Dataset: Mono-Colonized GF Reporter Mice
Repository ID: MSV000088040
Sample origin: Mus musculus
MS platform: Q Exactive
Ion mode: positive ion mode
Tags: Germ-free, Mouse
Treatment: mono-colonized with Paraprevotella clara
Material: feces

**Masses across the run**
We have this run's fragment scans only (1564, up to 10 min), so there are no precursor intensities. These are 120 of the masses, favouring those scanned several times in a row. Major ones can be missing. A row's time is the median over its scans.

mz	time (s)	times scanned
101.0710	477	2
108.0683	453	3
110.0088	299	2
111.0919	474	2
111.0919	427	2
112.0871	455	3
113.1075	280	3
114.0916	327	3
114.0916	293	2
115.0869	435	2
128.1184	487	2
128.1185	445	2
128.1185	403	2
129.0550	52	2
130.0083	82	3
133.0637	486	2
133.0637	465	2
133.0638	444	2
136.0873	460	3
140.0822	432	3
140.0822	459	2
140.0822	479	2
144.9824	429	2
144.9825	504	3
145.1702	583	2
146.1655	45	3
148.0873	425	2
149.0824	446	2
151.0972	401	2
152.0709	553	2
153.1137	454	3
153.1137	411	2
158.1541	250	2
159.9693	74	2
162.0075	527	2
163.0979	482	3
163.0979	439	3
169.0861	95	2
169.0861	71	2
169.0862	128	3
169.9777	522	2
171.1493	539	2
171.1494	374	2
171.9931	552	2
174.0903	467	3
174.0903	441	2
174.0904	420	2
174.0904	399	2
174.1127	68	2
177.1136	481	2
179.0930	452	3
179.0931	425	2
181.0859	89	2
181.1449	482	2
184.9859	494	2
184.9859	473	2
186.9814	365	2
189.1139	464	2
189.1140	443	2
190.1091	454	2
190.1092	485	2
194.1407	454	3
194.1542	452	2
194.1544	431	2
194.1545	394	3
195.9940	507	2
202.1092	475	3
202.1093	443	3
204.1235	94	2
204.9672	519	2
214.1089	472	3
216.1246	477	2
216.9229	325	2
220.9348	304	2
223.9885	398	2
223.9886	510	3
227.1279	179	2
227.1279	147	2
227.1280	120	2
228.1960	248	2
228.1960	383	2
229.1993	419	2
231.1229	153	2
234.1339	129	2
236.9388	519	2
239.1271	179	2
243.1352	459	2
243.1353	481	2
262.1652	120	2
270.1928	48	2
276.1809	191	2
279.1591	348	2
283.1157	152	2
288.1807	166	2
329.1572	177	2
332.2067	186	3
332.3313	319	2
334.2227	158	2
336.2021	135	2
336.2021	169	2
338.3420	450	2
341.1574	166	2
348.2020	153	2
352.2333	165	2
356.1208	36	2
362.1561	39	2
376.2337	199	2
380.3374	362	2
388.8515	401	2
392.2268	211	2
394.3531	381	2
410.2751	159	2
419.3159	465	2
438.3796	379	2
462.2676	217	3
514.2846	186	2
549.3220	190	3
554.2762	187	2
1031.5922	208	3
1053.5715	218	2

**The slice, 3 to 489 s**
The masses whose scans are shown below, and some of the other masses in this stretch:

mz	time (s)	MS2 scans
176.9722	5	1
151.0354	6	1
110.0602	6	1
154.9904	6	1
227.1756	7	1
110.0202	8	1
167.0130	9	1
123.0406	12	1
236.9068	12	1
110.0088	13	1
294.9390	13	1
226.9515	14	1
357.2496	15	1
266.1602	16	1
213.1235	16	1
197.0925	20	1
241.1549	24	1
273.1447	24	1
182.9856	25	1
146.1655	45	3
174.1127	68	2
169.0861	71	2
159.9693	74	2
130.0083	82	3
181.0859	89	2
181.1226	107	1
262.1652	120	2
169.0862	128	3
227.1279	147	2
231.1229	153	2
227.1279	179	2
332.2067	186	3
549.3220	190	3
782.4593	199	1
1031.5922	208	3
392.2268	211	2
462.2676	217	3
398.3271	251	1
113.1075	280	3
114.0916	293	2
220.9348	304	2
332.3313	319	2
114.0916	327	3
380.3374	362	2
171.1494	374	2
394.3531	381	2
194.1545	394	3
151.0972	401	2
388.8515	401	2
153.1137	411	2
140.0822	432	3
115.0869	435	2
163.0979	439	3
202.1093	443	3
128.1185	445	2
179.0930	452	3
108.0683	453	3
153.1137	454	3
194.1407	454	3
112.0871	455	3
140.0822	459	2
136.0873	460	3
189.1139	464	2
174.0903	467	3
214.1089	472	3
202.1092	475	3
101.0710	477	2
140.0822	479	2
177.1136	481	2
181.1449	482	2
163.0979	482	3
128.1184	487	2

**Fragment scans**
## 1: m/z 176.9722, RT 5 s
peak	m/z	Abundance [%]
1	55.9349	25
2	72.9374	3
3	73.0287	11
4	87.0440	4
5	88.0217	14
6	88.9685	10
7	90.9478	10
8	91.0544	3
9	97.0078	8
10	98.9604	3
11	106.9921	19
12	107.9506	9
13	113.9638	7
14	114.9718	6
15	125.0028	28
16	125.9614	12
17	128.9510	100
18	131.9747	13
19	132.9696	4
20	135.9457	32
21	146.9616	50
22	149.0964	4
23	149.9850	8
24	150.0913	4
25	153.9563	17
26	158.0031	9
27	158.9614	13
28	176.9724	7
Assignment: Likely inorganic or metal-containing ion.

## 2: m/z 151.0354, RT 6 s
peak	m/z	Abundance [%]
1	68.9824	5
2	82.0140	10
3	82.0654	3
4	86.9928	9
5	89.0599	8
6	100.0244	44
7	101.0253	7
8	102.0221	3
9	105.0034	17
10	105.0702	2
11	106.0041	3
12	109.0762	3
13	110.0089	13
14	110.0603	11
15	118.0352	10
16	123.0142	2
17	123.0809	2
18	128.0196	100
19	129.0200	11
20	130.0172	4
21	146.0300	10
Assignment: Reads as magnesium adduct ion (MgC5H7N2O2+).

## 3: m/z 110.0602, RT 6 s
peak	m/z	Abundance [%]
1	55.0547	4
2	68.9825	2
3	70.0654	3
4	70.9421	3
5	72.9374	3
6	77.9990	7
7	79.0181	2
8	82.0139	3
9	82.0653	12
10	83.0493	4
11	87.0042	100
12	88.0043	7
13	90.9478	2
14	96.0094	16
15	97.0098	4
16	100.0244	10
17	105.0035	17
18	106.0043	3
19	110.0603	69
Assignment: Composition C6H8NO+; not identified further. This scan alone may not settle the call. Some main peaks are unassigned, so the spectrum may be mixed.

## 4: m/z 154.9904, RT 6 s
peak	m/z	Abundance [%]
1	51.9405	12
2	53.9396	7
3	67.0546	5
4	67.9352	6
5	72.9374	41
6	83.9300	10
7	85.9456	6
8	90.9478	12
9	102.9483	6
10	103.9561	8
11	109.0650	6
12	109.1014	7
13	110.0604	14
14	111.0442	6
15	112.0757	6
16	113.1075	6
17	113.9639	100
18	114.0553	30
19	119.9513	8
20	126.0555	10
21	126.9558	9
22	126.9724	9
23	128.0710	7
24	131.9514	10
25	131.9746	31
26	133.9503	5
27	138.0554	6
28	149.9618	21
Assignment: Reads as iron adduct ion (FeC4H7N2O+).

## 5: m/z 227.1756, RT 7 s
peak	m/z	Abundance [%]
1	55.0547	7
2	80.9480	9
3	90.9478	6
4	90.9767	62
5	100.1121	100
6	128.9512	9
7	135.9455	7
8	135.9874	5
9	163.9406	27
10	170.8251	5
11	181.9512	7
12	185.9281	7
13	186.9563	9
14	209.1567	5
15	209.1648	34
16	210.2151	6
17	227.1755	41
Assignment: Tentative composition C12H23N2O2+.
Fragment ions: 55.0547 = C4H7+ | 100.1121 = C6H14N+ | 209.1648 = C12H21N2O+ | 227.1755 = precursor
Ranked candidates for C12H22N2O2 [M+H]+: 1,8-diazacyclotetradecane-2,7-dione, O=C1CCCCC(=O)NCCCCCCN1 (24%) | not listed (76%)

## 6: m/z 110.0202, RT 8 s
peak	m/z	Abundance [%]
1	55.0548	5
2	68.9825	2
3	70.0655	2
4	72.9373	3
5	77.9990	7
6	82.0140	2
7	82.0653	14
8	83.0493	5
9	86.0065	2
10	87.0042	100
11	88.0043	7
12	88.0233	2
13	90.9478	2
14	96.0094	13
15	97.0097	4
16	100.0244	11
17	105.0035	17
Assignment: Likely inorganic or metal-containing ion.

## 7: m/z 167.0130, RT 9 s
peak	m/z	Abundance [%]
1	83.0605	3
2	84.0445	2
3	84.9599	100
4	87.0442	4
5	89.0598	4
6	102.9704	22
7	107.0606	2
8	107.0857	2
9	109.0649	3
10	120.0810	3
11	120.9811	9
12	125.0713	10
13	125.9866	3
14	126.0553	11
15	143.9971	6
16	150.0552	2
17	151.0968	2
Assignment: Reads as calcium adduct ion (CaC5H7N2O2+).

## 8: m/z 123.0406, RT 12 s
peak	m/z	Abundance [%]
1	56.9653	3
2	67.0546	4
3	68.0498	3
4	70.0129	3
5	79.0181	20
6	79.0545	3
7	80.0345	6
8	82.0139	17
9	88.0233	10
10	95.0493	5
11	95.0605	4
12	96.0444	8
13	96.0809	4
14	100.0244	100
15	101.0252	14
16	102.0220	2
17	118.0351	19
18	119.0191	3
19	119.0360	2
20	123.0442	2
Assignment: Reads as magnesium adduct ion (MgC4H7N2O+).

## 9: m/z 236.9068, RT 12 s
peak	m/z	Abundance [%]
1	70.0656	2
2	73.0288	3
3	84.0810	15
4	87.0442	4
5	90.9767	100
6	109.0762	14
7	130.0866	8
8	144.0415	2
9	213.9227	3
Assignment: Likely inorganic or metal-containing ion. This scan alone may not settle the call.

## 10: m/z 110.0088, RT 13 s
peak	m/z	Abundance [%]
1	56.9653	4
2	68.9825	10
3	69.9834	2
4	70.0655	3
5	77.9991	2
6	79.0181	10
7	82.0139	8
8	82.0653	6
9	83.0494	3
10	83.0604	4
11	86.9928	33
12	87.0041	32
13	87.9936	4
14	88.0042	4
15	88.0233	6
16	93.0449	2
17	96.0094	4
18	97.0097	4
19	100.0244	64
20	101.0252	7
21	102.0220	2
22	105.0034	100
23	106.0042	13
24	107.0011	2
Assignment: Reads as magnesium adduct ion (MgC3H4NO2+).

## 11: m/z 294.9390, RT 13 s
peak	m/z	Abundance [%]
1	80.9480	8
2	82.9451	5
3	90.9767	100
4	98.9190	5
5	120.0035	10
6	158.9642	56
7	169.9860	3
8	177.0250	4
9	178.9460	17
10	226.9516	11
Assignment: Likely salt cluster ion.

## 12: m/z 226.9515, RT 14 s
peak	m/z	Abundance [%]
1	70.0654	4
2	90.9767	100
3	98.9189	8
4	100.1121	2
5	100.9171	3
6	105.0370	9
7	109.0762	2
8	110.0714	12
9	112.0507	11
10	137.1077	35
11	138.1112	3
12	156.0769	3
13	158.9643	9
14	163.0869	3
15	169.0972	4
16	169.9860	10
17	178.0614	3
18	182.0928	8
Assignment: Likely salt cluster ion.

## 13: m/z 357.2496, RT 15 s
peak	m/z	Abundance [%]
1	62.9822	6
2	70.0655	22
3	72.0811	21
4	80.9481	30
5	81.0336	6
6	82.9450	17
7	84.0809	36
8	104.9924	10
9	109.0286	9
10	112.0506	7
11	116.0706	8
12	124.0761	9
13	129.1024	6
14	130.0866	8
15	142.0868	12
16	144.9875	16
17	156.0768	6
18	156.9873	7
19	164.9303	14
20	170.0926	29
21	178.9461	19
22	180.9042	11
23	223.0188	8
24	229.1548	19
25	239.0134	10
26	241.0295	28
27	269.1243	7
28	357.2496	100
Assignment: Tentative composition C17H33N4O4+. This scan alone may not settle the call.
Fragment ions: 70.0655 = C4H8N+ | 72.0811 = C4H10N+ | 81.0336 = C5H5O+ | 84.0809 = C5H10N+ | 109.0286 = C6H5O2+ | 112.0506 = C4H6N3O+ | 116.0706 = C5H10NO2+ | 124.0761 = C7H10NO+ | 129.1024 = C6H13N2O+ | 130.0866 = C6H12NO2+ | 142.0868 = C7H12NO2+ | 156.0768 = C6H10N3O2+ | 170.0926 = C7H12N3O2+ | 229.1548 = C11H21N2O3+ | 357.2496 = precursor

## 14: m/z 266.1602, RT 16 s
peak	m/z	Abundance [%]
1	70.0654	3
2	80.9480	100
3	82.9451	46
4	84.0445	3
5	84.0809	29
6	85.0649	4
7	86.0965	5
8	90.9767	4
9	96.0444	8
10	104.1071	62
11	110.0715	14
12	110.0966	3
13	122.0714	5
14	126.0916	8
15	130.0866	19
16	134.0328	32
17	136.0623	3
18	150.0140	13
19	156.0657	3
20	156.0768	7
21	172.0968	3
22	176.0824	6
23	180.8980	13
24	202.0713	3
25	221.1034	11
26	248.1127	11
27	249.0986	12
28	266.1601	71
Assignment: Neutral losses: C2H7N to 221.1034, C6H10O5 to 104.1071. Fragments with one fitting formula: 156.0768 C6H10N3O2+, 104.1071 C5H14NO+, 84.0809 C5H10N+. No formula scored well. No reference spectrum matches.

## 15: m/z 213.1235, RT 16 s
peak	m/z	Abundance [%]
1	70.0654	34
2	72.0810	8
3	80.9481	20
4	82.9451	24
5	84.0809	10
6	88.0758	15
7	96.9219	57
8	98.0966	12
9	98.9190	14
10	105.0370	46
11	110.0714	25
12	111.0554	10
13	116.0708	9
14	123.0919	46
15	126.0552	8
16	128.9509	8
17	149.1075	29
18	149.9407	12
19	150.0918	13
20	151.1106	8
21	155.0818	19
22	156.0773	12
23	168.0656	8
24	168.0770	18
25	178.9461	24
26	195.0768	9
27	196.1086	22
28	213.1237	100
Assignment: Composition C10H17N2O3+; not identified further. This scan alone may not settle the call.

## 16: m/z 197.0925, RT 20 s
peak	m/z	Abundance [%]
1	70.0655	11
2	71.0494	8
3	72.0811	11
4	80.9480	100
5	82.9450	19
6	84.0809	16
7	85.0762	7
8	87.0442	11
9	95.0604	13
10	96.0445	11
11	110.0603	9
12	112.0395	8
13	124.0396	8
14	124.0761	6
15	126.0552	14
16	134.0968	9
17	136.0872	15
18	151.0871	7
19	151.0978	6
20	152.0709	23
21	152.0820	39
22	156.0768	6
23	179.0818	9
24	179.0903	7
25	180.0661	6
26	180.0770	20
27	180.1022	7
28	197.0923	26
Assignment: Tentative composition C9H13N2O3+. Another ion of the same compound would help confirm this.

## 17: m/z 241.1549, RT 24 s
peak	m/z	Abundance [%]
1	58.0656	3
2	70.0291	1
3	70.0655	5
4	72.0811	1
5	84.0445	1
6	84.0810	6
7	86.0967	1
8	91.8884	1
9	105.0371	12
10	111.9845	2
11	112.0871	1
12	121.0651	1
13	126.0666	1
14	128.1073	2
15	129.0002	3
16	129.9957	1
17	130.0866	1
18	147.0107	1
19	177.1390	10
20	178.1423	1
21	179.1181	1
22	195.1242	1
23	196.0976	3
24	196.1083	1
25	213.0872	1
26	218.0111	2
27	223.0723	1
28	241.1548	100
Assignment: Tentative composition C12H21N2O3+. This scan alone may not settle the call.
Fragment ions: 58.0656 = C3H8N+ | 70.0291 = C3H4NO+ | 70.0655 = C4H8N+ | 72.0811 = C4H10N+ | 84.0445 = C4H6NO+ | 84.0810 = C5H10N+ | 86.0967 = C5H12N+ | 121.0651 = C8H9O+ | 128.1073 = C7H14NO+ | 130.0866 = C6H12NO2+ | 177.1390 = C11H17N2+ | 179.1181 = C10H15N2O+ | 196.0976 = C10H14NO3+ | 241.1548 = precursor

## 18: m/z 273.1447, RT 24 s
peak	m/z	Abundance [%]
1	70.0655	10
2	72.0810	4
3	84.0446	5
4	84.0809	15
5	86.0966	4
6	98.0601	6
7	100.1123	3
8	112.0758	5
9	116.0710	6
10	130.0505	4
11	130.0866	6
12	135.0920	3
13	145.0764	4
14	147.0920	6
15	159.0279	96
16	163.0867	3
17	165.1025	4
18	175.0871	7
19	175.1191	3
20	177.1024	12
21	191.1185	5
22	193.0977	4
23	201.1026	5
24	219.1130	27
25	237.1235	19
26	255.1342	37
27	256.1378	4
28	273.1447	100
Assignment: C12H21N2O5+; most likely C12H20N2O5 as [M+H]+. No structure assigned. Likely class: Diazines.
Fragment ions: 70.0655 = C4H8N+ | 84.0446 = C4H6NO+ | 84.0809 = C5H10N+ | 86.0966 = C5H12N+ | 98.0601 = C5H8NO+ | 112.0758 = C6H10NO+ | 116.0710 = C5H10NO2+ | 130.0866 = C6H12NO2+ | 145.0764 = C9H9N2+ | 147.0920 = C9H11N2+ | 165.1025 = C9H13N2O+ | 175.0871 = C10H11N2O+ | 177.1024 = C10H13N2O+ | 191.1185 = C11H15N2O+ | 193.0977 = C10H13N2O2+ | 201.1026 = C12H13N2O+ | 219.1130 = C12H15N2O2+ | 237.1235 = C12H17N2O3+ | 255.1342 = C12H19N2O4+ | 273.1447 = precursor
Ranked candidates for C12H20N2O5 [M+H]+: 4-[5-(3,4-dihydroxybutyl)pyrazin-2-yl]butane-1,2,3-triol, OCC(O)CCc1cnc(CC(O)C(O)CO)cn1 (6%) | 1-[6-(4-hydroxybutyl)pyrazin-2-yl]butane-1,2,3,4-tetrol, OCCCCc1cncc(C(O)C(O)C(O)CO)n1 (5%) | not listed (89%)

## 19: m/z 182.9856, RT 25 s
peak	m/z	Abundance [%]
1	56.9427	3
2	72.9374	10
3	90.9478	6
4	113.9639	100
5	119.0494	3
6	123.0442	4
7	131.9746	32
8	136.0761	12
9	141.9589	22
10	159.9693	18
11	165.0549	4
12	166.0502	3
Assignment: Likely inorganic or metal-containing ion.

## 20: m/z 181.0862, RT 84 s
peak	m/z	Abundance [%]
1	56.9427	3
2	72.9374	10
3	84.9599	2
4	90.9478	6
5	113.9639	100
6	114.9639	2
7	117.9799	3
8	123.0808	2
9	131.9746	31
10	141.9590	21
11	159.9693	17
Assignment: Tentative composition C10H13O3+. Some main peaks are unassigned, so the spectrum may be mixed.

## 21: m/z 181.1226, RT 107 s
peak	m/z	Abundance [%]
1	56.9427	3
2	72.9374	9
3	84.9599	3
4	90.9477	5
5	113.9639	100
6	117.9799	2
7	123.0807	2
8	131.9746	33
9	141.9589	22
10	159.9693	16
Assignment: Tentative composition C11H17O2+. This spectrum alone may not be enough to confirm it. Some main peaks are unassigned, so the spectrum may be mixed.

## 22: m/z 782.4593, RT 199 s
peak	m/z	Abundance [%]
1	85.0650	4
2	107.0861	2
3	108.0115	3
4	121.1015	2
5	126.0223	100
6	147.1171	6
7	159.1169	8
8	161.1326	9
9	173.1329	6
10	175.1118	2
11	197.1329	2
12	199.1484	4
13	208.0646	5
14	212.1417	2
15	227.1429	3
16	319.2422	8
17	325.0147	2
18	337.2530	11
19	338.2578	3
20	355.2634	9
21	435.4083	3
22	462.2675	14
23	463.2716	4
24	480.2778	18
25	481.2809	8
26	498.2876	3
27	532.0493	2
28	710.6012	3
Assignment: Fragments with one fitting formula: 173.1329 C13H17+, 161.1326 C12H17+, 159.1169 C12H15+, 147.1171 C11H15+. No formula scored well. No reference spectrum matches.

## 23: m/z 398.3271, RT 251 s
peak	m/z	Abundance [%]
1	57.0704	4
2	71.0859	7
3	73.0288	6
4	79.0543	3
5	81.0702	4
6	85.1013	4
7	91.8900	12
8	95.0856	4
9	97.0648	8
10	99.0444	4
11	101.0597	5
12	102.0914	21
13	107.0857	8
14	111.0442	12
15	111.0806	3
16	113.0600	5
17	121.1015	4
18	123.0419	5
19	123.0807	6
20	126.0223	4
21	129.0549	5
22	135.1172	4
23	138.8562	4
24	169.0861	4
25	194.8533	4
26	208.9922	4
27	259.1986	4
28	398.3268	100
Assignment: Tentative composition C23H44NO4+.
Fragment ions: 57.0704 = C4H9+ | 71.0859 = C5H11+ | 73.0288 = C3H5O2+ | 79.0543 = C6H7+ | 81.0702 = C6H9+ | 85.1013 = C6H13+ | 95.0856 = C7H11+ | 97.0648 = C6H9O+ | 99.0444 = C5H7O2+ | 101.0597 = C5H9O2+ | 102.0914 = C5H12NO+ | 107.0857 = C8H11+ | 111.0442 = C6H7O2+ | 111.0806 = C7H11O+ | 113.0600 = C6H9O2+ | 121.1015 = C9H13+ | 123.0807 = C8H11O+ | 129.0549 = C6H9O3+ | 135.1172 = C10H15+ | 169.0861 = C9H13O3+ | 398.3268 = precursor

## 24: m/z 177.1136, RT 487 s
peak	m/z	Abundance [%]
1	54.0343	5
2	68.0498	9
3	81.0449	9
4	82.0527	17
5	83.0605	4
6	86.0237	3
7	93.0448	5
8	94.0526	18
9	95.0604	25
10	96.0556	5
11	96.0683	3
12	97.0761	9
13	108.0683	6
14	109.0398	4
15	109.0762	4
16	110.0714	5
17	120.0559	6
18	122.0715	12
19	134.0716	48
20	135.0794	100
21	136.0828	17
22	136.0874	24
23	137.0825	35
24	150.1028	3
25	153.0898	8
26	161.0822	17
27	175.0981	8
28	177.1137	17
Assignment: C9H13N4+; most likely C9H12N4 as [M+H]+. No structure assigned. This scan alone may not settle the call.
Fragment ions: 54.0343 = C3H4N+ | 68.0498 = C4H6N+ | 81.0449 = C4H5N2+ | 93.0448 = C5H5N2+ | 94.0526 = C5H6N2+• | 95.0604 = C5H7N2+ | 97.0761 = C5H9N2+ | 109.0762 = C6H9N2+ | 110.0714 = C5H8N3+ | 120.0559 = C6H6N3+ | 122.0715 = C6H8N3+ | 134.0716 = C7H8N3+ | 135.0794 = C7H9N3+• | 136.0874 = C7H10N3+ | 137.0825 = C6H9N4+ | 161.0822 = C8H9N4+ | 177.1137 = precursor

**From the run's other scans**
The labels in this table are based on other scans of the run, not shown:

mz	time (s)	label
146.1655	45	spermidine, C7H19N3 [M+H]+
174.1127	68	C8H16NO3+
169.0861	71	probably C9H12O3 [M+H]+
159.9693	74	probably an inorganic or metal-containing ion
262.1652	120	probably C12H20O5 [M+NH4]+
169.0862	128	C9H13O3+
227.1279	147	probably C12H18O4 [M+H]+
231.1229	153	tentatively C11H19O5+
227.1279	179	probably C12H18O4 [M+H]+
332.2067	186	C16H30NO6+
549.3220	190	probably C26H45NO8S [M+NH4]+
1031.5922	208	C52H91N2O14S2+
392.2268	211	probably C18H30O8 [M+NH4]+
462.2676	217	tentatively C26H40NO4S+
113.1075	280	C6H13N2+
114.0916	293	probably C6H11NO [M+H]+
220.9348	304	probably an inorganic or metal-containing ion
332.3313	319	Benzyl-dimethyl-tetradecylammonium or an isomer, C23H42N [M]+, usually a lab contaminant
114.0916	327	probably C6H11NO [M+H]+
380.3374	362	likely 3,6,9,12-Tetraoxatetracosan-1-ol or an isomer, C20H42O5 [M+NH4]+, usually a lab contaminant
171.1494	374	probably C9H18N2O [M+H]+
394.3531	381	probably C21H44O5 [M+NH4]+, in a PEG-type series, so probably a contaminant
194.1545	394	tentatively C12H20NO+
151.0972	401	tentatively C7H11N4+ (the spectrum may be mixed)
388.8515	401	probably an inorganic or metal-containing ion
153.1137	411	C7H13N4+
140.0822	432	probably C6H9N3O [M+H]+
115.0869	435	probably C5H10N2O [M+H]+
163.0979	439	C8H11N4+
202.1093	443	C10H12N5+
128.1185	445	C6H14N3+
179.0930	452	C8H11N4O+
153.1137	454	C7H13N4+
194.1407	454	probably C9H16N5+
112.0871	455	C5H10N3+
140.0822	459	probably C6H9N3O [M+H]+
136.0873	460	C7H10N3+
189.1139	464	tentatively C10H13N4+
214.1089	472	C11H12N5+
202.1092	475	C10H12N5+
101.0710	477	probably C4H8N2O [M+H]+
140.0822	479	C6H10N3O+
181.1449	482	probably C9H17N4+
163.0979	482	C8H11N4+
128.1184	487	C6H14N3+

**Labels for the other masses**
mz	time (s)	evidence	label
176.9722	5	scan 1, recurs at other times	probably an inorganic or metal-containing ion (perhaps background, or a peak's tail)
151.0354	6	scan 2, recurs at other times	probably a magnesium adduct ion (perhaps background, or a peak's tail)
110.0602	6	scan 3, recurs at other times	probably C6H8NO+ (the spectrum may be mixed) (perhaps background, or a peak's tail)
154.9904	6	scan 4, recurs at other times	probably an iron adduct ion (perhaps background, or a peak's tail)
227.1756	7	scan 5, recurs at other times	tentatively C12H23N2O2+ (perhaps background, or a peak's tail)
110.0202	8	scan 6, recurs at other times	probably an inorganic or metal-containing ion (perhaps background, or a peak's tail)
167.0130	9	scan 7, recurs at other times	probably a calcium adduct ion (perhaps background, or a peak's tail)
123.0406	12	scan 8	probably a magnesium adduct ion
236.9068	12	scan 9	probably an inorganic or metal-containing ion
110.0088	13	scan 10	probably a magnesium adduct ion
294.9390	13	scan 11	probably a salt cluster ion
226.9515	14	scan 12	probably a salt cluster ion
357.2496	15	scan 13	tentatively C17H33N4O4+
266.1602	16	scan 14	unknown
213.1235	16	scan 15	probably C10H17N2O3+
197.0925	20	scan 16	tentatively C9H13N2O3+
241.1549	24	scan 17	tentatively C12H21N2O3+
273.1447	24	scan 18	probably C12H20N2O5 [M+H]+
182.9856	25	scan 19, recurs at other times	probably an inorganic or metal-containing ion (perhaps background, or a peak's tail)
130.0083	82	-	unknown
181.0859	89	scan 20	tentatively C10H13O3+ (the spectrum may be mixed)
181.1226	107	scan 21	tentatively C11H17O2+ (the spectrum may be mixed)
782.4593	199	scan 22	unknown
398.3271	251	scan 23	tentatively C23H44NO4+
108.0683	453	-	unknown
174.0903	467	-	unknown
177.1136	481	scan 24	probably C9H12N4 [M+H]+